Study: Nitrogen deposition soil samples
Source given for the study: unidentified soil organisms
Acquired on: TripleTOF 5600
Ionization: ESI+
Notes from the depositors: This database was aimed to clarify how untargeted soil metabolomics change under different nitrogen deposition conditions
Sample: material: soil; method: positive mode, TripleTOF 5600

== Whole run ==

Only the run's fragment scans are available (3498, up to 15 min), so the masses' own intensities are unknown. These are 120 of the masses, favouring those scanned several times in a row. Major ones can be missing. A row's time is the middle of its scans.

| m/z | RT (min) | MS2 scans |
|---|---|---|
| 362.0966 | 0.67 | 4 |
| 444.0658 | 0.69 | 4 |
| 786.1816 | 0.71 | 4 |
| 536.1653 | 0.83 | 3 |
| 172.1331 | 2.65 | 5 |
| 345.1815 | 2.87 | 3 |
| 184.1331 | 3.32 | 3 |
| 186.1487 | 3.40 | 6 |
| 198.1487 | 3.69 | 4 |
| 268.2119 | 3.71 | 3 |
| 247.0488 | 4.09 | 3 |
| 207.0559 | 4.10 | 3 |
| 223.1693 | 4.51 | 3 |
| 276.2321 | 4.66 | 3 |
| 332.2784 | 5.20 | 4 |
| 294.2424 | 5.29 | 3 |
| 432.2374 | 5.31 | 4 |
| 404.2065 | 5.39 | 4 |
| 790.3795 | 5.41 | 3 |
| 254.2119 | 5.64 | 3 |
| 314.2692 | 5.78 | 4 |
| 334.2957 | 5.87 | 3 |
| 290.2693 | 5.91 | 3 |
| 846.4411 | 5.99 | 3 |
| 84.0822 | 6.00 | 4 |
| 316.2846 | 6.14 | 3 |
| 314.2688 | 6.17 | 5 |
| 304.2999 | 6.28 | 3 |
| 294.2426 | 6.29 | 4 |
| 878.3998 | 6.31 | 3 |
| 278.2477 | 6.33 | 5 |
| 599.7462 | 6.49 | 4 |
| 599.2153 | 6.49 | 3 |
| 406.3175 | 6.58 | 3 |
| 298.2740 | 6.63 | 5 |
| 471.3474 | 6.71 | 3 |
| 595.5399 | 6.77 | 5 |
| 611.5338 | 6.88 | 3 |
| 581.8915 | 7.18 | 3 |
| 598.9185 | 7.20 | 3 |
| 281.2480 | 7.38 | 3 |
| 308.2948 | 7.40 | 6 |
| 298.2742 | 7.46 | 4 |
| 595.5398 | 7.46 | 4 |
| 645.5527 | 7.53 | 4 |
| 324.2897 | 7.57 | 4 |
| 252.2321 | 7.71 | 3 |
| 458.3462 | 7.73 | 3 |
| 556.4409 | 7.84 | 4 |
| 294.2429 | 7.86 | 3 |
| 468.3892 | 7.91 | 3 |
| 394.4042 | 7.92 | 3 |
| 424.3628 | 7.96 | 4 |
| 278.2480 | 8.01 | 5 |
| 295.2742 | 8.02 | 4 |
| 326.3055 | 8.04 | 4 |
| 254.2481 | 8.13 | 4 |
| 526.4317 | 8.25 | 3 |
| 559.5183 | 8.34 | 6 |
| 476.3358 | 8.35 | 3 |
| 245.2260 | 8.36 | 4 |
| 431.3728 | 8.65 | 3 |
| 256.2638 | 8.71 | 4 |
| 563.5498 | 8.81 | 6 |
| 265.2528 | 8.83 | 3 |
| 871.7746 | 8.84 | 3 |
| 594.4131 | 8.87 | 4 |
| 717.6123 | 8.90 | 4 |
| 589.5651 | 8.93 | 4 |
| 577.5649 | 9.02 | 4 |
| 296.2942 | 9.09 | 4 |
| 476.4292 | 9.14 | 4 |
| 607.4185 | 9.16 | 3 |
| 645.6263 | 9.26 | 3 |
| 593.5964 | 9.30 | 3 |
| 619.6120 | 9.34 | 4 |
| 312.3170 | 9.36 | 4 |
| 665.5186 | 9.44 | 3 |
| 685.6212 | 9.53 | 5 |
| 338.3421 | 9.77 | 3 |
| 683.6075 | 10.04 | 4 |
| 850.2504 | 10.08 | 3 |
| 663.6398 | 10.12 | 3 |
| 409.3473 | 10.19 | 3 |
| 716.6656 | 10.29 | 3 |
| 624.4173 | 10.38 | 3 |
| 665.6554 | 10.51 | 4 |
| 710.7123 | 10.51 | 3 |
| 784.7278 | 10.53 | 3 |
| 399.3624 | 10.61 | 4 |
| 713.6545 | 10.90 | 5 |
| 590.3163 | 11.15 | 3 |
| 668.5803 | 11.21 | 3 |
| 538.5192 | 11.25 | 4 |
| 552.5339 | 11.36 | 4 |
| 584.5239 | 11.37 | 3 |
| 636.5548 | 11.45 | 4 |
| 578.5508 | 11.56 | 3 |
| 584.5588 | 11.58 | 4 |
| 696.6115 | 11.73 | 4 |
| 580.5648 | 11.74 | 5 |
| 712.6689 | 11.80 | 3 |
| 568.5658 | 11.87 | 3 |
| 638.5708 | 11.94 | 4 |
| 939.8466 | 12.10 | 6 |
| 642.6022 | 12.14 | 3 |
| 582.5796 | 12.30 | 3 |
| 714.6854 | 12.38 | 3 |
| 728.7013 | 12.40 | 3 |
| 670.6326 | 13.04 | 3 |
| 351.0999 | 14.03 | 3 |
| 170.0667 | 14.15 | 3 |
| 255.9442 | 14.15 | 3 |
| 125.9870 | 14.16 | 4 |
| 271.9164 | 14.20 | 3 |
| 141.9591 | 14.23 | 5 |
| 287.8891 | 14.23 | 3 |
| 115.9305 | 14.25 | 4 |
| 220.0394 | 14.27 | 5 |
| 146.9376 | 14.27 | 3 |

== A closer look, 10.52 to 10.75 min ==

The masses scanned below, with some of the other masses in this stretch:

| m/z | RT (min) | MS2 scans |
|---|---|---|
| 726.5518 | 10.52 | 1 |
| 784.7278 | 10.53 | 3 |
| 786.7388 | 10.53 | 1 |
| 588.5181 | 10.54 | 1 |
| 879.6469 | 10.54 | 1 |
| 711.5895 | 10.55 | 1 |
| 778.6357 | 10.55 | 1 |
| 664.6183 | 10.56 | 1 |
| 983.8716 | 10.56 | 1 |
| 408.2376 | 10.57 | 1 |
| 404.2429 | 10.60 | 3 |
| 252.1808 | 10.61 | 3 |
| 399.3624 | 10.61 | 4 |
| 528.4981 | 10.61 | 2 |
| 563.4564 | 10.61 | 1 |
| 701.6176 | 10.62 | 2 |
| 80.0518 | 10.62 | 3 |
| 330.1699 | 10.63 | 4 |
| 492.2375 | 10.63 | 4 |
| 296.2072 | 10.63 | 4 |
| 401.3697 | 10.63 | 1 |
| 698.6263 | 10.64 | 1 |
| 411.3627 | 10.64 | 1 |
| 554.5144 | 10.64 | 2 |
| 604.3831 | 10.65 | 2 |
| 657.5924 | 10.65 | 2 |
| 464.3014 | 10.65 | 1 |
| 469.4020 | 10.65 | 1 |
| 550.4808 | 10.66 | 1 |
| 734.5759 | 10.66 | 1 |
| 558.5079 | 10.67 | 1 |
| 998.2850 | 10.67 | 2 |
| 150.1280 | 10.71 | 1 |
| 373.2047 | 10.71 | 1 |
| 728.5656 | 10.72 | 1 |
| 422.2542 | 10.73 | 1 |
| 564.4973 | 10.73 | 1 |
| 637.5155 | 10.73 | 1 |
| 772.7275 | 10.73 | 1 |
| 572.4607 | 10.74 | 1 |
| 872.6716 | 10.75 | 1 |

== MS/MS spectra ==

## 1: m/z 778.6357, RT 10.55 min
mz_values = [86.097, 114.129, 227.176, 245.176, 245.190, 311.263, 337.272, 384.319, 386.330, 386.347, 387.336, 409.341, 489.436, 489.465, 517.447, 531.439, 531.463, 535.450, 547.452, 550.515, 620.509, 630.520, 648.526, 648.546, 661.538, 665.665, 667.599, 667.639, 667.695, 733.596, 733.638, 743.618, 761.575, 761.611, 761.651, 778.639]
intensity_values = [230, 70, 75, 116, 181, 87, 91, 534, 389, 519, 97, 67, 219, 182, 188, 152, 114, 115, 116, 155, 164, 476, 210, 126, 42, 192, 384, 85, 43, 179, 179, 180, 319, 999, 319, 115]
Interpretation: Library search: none. No confident formula. Precursor loses NH3 to 761.611. Low-mass fragments fit 86.097 C5H12N+. Possible markers: 86.097 (leucine or isoleucine immonium).

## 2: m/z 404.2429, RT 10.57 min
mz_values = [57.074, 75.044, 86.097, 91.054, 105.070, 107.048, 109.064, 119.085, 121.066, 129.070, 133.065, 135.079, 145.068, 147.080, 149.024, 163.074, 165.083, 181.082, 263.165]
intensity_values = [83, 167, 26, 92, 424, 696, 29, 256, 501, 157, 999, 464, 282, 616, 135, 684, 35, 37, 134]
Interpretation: The ion is C23H34NO5+. Estimated probability 0.98.
Peaks:
- 75.044: C3H7O2+
- 91.054: C7H7+
- 105.070: C8H9+
- 107.048: C7H7O+
- 119.085: C9H11+
- 121.066: C8H9O+
- 129.070: C10H9+
- 133.065: C9H9O+
- 147.080: C10H11O+
- 149.024: C8H5O3+
- 163.074: C10H11O2+
- 263.165: C16H23O3+

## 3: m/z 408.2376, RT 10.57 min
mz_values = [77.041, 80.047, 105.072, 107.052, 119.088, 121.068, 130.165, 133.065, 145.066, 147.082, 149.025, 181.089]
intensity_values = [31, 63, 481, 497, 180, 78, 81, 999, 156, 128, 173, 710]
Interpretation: The ion is C22H34NO6+. Another ion of the same compound would help confirm this. Estimated probability 0.95.
Peaks:
- 133.065: C9H9O+

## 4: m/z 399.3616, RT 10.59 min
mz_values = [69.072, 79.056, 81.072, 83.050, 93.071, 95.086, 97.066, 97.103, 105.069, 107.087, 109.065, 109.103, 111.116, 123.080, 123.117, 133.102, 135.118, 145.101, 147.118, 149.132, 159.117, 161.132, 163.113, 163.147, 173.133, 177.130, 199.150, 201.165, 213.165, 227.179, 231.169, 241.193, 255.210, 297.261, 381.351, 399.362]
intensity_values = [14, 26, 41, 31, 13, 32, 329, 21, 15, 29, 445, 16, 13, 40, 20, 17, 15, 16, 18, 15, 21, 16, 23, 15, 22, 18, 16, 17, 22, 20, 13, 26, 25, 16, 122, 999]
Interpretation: The ion is C28H47O+. Estimated probability 1.00. Likely class: Steroids and steroid derivatives.
Peaks:
- 79.056: C6H7+
- 83.050: C5H7O+
- 95.086: C7H11+
- 97.066: C6H9O+
- 107.087: C8H11+
- 109.065: C7H9O+
- 123.080: C8H11O+
- 123.117: C9H15+
- 147.118: C11H15+
- 159.117: C12H15+
- 163.113: C11H15O+
- 173.133: C13H17+
- 213.165: C16H21+
- 227.179: C17H23+
- 241.193: C18H25+
- 255.210: C19H27+
- 381.351: C28H45+ (loss of H2O)
- 399.362: C28H47O+ (precursor)

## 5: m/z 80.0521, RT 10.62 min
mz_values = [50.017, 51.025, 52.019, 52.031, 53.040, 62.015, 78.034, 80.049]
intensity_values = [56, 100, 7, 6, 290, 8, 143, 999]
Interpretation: The ion is C5H6N+.

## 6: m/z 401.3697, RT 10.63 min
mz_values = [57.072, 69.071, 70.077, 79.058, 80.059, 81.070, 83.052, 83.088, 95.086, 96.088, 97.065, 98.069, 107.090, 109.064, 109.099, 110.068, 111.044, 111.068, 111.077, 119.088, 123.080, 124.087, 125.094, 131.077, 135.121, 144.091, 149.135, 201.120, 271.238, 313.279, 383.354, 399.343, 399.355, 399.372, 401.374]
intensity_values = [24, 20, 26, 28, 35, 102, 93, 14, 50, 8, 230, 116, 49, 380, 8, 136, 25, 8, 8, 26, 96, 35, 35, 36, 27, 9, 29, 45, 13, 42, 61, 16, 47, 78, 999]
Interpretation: C28H47O+; most likely C28H46O as [M+H]+. No structure assigned. The selected precursor is its M+2 isotope peak. Estimated probability 0.74.

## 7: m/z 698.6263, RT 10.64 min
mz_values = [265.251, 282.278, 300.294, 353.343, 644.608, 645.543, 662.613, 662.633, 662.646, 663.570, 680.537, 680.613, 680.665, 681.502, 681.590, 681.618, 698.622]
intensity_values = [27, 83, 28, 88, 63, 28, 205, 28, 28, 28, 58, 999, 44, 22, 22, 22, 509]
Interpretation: Likely inorganic or metal-containing ion. Estimated probability 0.80.

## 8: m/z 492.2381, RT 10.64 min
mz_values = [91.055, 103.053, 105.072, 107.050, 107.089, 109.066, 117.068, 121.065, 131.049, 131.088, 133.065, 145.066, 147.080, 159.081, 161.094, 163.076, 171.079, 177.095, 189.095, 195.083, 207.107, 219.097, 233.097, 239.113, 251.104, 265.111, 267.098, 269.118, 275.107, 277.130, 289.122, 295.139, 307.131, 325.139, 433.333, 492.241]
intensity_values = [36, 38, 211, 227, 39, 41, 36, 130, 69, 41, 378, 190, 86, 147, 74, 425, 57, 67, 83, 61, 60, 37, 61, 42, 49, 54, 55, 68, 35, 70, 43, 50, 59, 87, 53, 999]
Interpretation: C29H34NO6+; most likely C29H30O6 as [M+NH4]+. No structure assigned. Estimated probability 0.94.
Structure candidates for C29H30O6 [M+NH4]+, most likely first:
- c1ccc(OCC2CO2)c(Cc2cccc(Cc3ccccc3OCC3CO3)c2OCC2CO2)c1 (9%)
- CC(c1ccc(OCC2CO2)cc1)(c1ccc(OCC2CO2)cc1)c1ccc(OCC2CO2)cc1 (6%)
- c1cc(OCC2CO2)ccc1Cc1ccc(Cc2ccc(OCC3CO3)cc2)c(OCC2CO2)c1 (4%)
- not listed (81%)
Peaks:
- 91.055: C7H7+
- 103.053: C8H7+
- 107.050: C7H7O+
- 109.066: C7H9O+
- 121.065: C8H9O+
- 131.049: C9H7O+
- 133.065: C9H9O+
- 145.066: C10H9O+
- 147.080: C10H11O+
- 159.081: C11H11O+
- 163.076: C10H11O2+
- 171.079: C12H11O+
- 233.097: C17H13O+
- 269.118: C17H17O3+
- 275.107: C19H15O2+
- 289.122: C20H17O2+
- 307.131: C20H19O3+
- 492.241: C29H34NO6+ (precursor)

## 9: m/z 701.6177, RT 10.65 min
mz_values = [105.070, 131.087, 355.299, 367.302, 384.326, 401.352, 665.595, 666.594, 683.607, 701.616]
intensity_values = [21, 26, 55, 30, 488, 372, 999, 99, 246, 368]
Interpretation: Tentatively CCCCCCC(O)CCCCCCCCCCC(=O)NCc1cccc(CNC(=O)CCCCCCCCCCC(O)CCCCCC)c1 or a related isomer (C44H80N2O4, [M+H]+). Estimated probability 0.55. Likely class: Fatty Acyls.
Peaks:
- 355.299: C25H39O+
- 384.326: C26H42NO+
- 401.352: C26H45N2O+
- 665.595: C44H77N2O2+ (loss of 2 H2O)
- 683.607: C44H79N2O3+ (loss of H2O)
- 701.616: C44H81N2O4+ (precursor)

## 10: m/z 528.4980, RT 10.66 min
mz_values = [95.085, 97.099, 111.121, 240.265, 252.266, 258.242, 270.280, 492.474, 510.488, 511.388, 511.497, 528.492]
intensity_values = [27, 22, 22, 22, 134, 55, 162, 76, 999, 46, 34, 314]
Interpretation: A weak lead: Cer 32:0;O3, C32H65NO4, [M+H]+. Estimated probability 0.60.
Peaks:
- 258.242: C15H32NO2+
- 270.280: C17H36NO+
- 492.474: C32H62NO2+ (loss of 2 H2O)
- 510.488: C32H64NO3+ (loss of H2O)
- 528.492: C32H66NO4+ (precursor)

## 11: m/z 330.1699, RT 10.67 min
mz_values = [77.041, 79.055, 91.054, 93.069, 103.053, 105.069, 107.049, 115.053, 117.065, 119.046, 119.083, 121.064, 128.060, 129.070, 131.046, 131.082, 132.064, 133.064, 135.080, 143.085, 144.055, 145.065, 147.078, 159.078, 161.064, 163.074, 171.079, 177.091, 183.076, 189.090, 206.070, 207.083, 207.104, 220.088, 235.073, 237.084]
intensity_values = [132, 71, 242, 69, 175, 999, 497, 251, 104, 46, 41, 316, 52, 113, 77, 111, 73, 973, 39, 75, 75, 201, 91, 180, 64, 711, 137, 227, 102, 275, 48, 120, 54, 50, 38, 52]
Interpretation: Tentatively c1cc(OCC2CO2)ccc1Cc1ccc(OCC2CO2)cc1 or a related isomer (C19H20O4, [M+NH4]+). Estimated probability 0.56. Likely class: Benzene and substituted derivatives.
Structure candidates for C19H20O4 [M+NH4]+, most likely first:
- c1cc(OCC2CO2)ccc1Cc1ccc(OCC2CO2)cc1 (30%)
- c1ccc(OCC2CO2)c(Cc2ccccc2OCC2CO2)c1 (12%)
- c1ccc(OCC2CO2)c(Cc2ccc(OCC3CO3)cc2)c1 (7%)
- not listed (51%)
Peaks:
- 79.055: C6H7+
- 91.054: C7H7+
- 93.069: C7H9+
- 103.053: C8H7+
- 105.069: C8H9+
- 107.049: C7H7O+
- 115.053: C9H7+
- 121.064: C8H9O+
- 129.070: C10H9+
- 133.064: C9H9O+
- 143.085: C11H11+
- 145.065: C10H9O+
- 163.074: C10H11O2+
- 171.079: C12H11O+
- 177.091: C11H13O2+
- 189.090: C12H13O2+

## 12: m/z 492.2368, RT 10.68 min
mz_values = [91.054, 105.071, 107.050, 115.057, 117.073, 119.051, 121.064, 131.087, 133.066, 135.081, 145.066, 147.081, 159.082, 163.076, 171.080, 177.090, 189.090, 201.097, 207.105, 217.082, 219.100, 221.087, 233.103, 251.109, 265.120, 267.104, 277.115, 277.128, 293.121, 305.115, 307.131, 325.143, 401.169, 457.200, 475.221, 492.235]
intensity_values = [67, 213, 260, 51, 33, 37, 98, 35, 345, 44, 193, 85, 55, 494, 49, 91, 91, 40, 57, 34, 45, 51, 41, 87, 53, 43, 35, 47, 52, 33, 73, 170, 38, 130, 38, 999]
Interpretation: C29H34NO6+; most likely C29H30O6 as [M+NH4]+. No structure assigned. Estimated probability 0.94.
Structure candidates for C29H30O6 [M+NH4]+, most likely first:
- c1ccc(OCC2CO2)c(Cc2cccc(Cc3ccccc3OCC3CO3)c2OCC2CO2)c1 (9%)
- CC(c1ccc(OCC2CO2)cc1)(c1ccc(OCC2CO2)cc1)c1ccc(OCC2CO2)cc1 (6%)
- c1cc(OCC2CO2)ccc1Cc1ccc(Cc2ccc(OCC3CO3)cc2)c(OCC2CO2)c1 (4%)
- not listed (81%)
Peaks:
- 91.054: C7H7+
- 105.071: C8H9+
- 107.050: C7H7O+
- 121.064: C8H9O+
- 133.066: C9H9O+
- 135.081: C9H11O+
- 145.066: C10H9O+
- 147.081: C10H11O+
- 159.082: C11H11O+
- 163.076: C10H11O2+
- 171.080: C12H11O+
- 177.090: C11H13O2+
- 189.090: C12H13O2+
- 219.100: C13H15O3+
- 233.103: C10H17O6+
- 251.109: C17H15O2+
- 265.120: C18H17O2+
- 305.115: C20H17O3+
- 307.131: C20H19O3+
- 325.143: C20H21O4+
- 457.200: C29H29O5+ (loss of H2O + NH3)
- 492.235: C29H34NO6+ (precursor)

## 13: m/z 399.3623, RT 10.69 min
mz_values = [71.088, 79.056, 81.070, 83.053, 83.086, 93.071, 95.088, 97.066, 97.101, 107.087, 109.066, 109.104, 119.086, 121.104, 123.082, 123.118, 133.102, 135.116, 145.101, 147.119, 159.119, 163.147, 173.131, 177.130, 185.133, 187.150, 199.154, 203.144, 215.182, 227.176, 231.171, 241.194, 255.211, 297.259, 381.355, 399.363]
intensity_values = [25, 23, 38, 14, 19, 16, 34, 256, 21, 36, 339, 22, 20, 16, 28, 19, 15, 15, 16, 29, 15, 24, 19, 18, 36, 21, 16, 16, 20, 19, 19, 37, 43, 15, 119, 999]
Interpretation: [M+H]+ of C28H46O; best candidate, uncertain: campest-4-en-3-one, CC(C)C(C)CCC(C)C1CCC2C3CCC4=CC(=O)CCC4(C)C3CCC12C. Estimated probability 0.69. Likely class: Steroids and steroid derivatives.
Structure candidates for C28H46O [M+H]+, most likely first:
- campest-4-en-3-one, CC(C)C(C)CCC(C)C1CCC2C3CCC4=CC(=O)CCC4(C)C3CCC12C (69%)
- CCC(C)CCCC(C)C1CCC2C3CCC4=CC(=O)CCC4(C)C3CCC12C (3%)
- not listed (28%)
Peaks:
- 81.070: C6H9+
- 83.086: C6H11+
- 93.071: C7H9+
- 97.066: C6H9O+
- 97.101: C7H13+
- 109.066: C7H9O+
- 119.086: C9H11+
- 123.082: C8H11O+
- 133.102: C10H13+
- 135.116: C10H15+
- 145.101: C11H13+
- 163.147: C12H19+
- 173.131: C13H17+
- 185.133: C14H17+
- 203.144: C14H19O+
- 241.194: C18H25+
- 255.211: C19H27+
- 297.259: C22H33+
- 381.355: C28H45+ (loss of H2O)
- 399.363: C28H47O+ (precursor)

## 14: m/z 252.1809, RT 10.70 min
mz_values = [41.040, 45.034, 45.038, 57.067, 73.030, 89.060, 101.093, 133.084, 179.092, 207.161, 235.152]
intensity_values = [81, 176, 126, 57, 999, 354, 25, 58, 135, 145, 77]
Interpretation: C11H26NO5+; most likely C11H22O5 as [M+NH4]+. No structure assigned. Much of the strong signal is not assigned to this ion.

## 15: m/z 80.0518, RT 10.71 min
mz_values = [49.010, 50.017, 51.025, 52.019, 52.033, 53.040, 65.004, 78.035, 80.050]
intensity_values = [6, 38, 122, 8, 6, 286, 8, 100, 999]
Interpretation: The ion is C5H6N+.

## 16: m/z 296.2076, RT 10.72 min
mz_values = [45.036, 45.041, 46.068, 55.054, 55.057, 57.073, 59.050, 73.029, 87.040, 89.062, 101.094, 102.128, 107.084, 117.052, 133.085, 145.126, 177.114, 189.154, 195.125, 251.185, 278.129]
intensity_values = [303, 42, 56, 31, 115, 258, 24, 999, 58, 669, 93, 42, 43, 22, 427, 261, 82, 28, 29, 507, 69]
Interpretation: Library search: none. No confident formula. Precursor loses CH3NO to 251.185. Low-mass fragments fit 73.029 C3H5O2+.

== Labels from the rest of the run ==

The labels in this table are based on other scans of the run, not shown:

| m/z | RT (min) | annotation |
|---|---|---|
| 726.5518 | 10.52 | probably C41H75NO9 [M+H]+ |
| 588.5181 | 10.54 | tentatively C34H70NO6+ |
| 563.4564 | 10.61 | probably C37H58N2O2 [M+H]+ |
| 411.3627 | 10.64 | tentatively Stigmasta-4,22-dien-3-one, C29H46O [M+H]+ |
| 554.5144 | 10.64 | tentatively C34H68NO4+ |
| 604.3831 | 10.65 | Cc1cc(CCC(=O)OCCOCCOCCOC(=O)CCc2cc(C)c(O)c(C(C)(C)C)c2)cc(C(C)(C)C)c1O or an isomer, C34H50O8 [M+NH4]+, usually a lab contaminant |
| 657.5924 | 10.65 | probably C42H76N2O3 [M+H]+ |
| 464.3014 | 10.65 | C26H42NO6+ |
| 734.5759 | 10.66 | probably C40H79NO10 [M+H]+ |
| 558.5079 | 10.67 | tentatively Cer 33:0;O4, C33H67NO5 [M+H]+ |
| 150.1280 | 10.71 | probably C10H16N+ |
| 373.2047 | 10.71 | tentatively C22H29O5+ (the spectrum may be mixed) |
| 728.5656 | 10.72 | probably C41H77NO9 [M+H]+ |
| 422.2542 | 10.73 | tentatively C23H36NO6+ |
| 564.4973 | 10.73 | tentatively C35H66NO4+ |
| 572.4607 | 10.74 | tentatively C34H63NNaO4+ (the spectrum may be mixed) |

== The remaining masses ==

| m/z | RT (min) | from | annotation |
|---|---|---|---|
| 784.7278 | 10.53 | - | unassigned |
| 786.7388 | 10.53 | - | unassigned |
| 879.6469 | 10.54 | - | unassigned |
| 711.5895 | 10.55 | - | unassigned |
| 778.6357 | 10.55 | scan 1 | unassigned |
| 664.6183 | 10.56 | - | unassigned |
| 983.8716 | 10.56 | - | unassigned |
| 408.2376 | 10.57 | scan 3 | probably C22H34NO6+ |
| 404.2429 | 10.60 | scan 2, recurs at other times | C23H34NO5+ (perhaps background, or a peak's tail) |
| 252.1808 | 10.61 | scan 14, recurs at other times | probably C11H22O5 [M+NH4]+ (the spectrum may be mixed) (perhaps background, or a peak's tail) |
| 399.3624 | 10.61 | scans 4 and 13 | tentatively campest-4-en-3-one, C28H46O [M+H]+ |
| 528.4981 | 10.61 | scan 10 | tentatively Cer 32:0;O3, C32H65NO4 [M+H]+ |
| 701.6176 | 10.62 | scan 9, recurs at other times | tentatively CCCCCCC(O)CCCCCCCCCCC(=O)NCc1cccc(CNC(=O)CCCCCCCCCCC(O)CCCCCC)c1 or an isomer, C44H80N2O4 [M+H]+, usually a lab contaminant (perhaps background, or a peak's tail) |
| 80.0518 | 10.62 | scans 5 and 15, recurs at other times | probably C5H6N+ (perhaps background, or a peak's tail) |
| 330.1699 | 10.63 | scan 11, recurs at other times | tentatively c1cc(OCC2CO2)ccc1Cc1ccc(OCC2CO2)cc1 or an isomer, C19H20O4 [M+NH4]+, usually a lab contaminant (perhaps background, or a peak's tail) |
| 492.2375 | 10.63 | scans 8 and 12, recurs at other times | probably C29H30O6 [M+NH4]+ (perhaps background, or a peak's tail) |
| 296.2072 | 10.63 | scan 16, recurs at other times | unassigned (perhaps background, or a peak's tail) |
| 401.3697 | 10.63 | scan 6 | perhaps an isotope peak of C28H47O+ |
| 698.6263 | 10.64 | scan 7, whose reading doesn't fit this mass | unassigned |
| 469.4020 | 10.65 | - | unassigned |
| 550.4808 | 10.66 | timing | probably [M+Na]+ of the molecule that gives 528.4981 (tentatively Cer 32:0;O3) |
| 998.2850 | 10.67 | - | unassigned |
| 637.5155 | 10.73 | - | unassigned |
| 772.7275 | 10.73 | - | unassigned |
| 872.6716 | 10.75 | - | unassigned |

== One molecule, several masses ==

- At 10.61 min, 2 masses probably come from one molecule, tentatively Cer 32:0;O3 (C32H65NO4): 528.4981 [M+H]+ and 550.4808 [M+Na]+.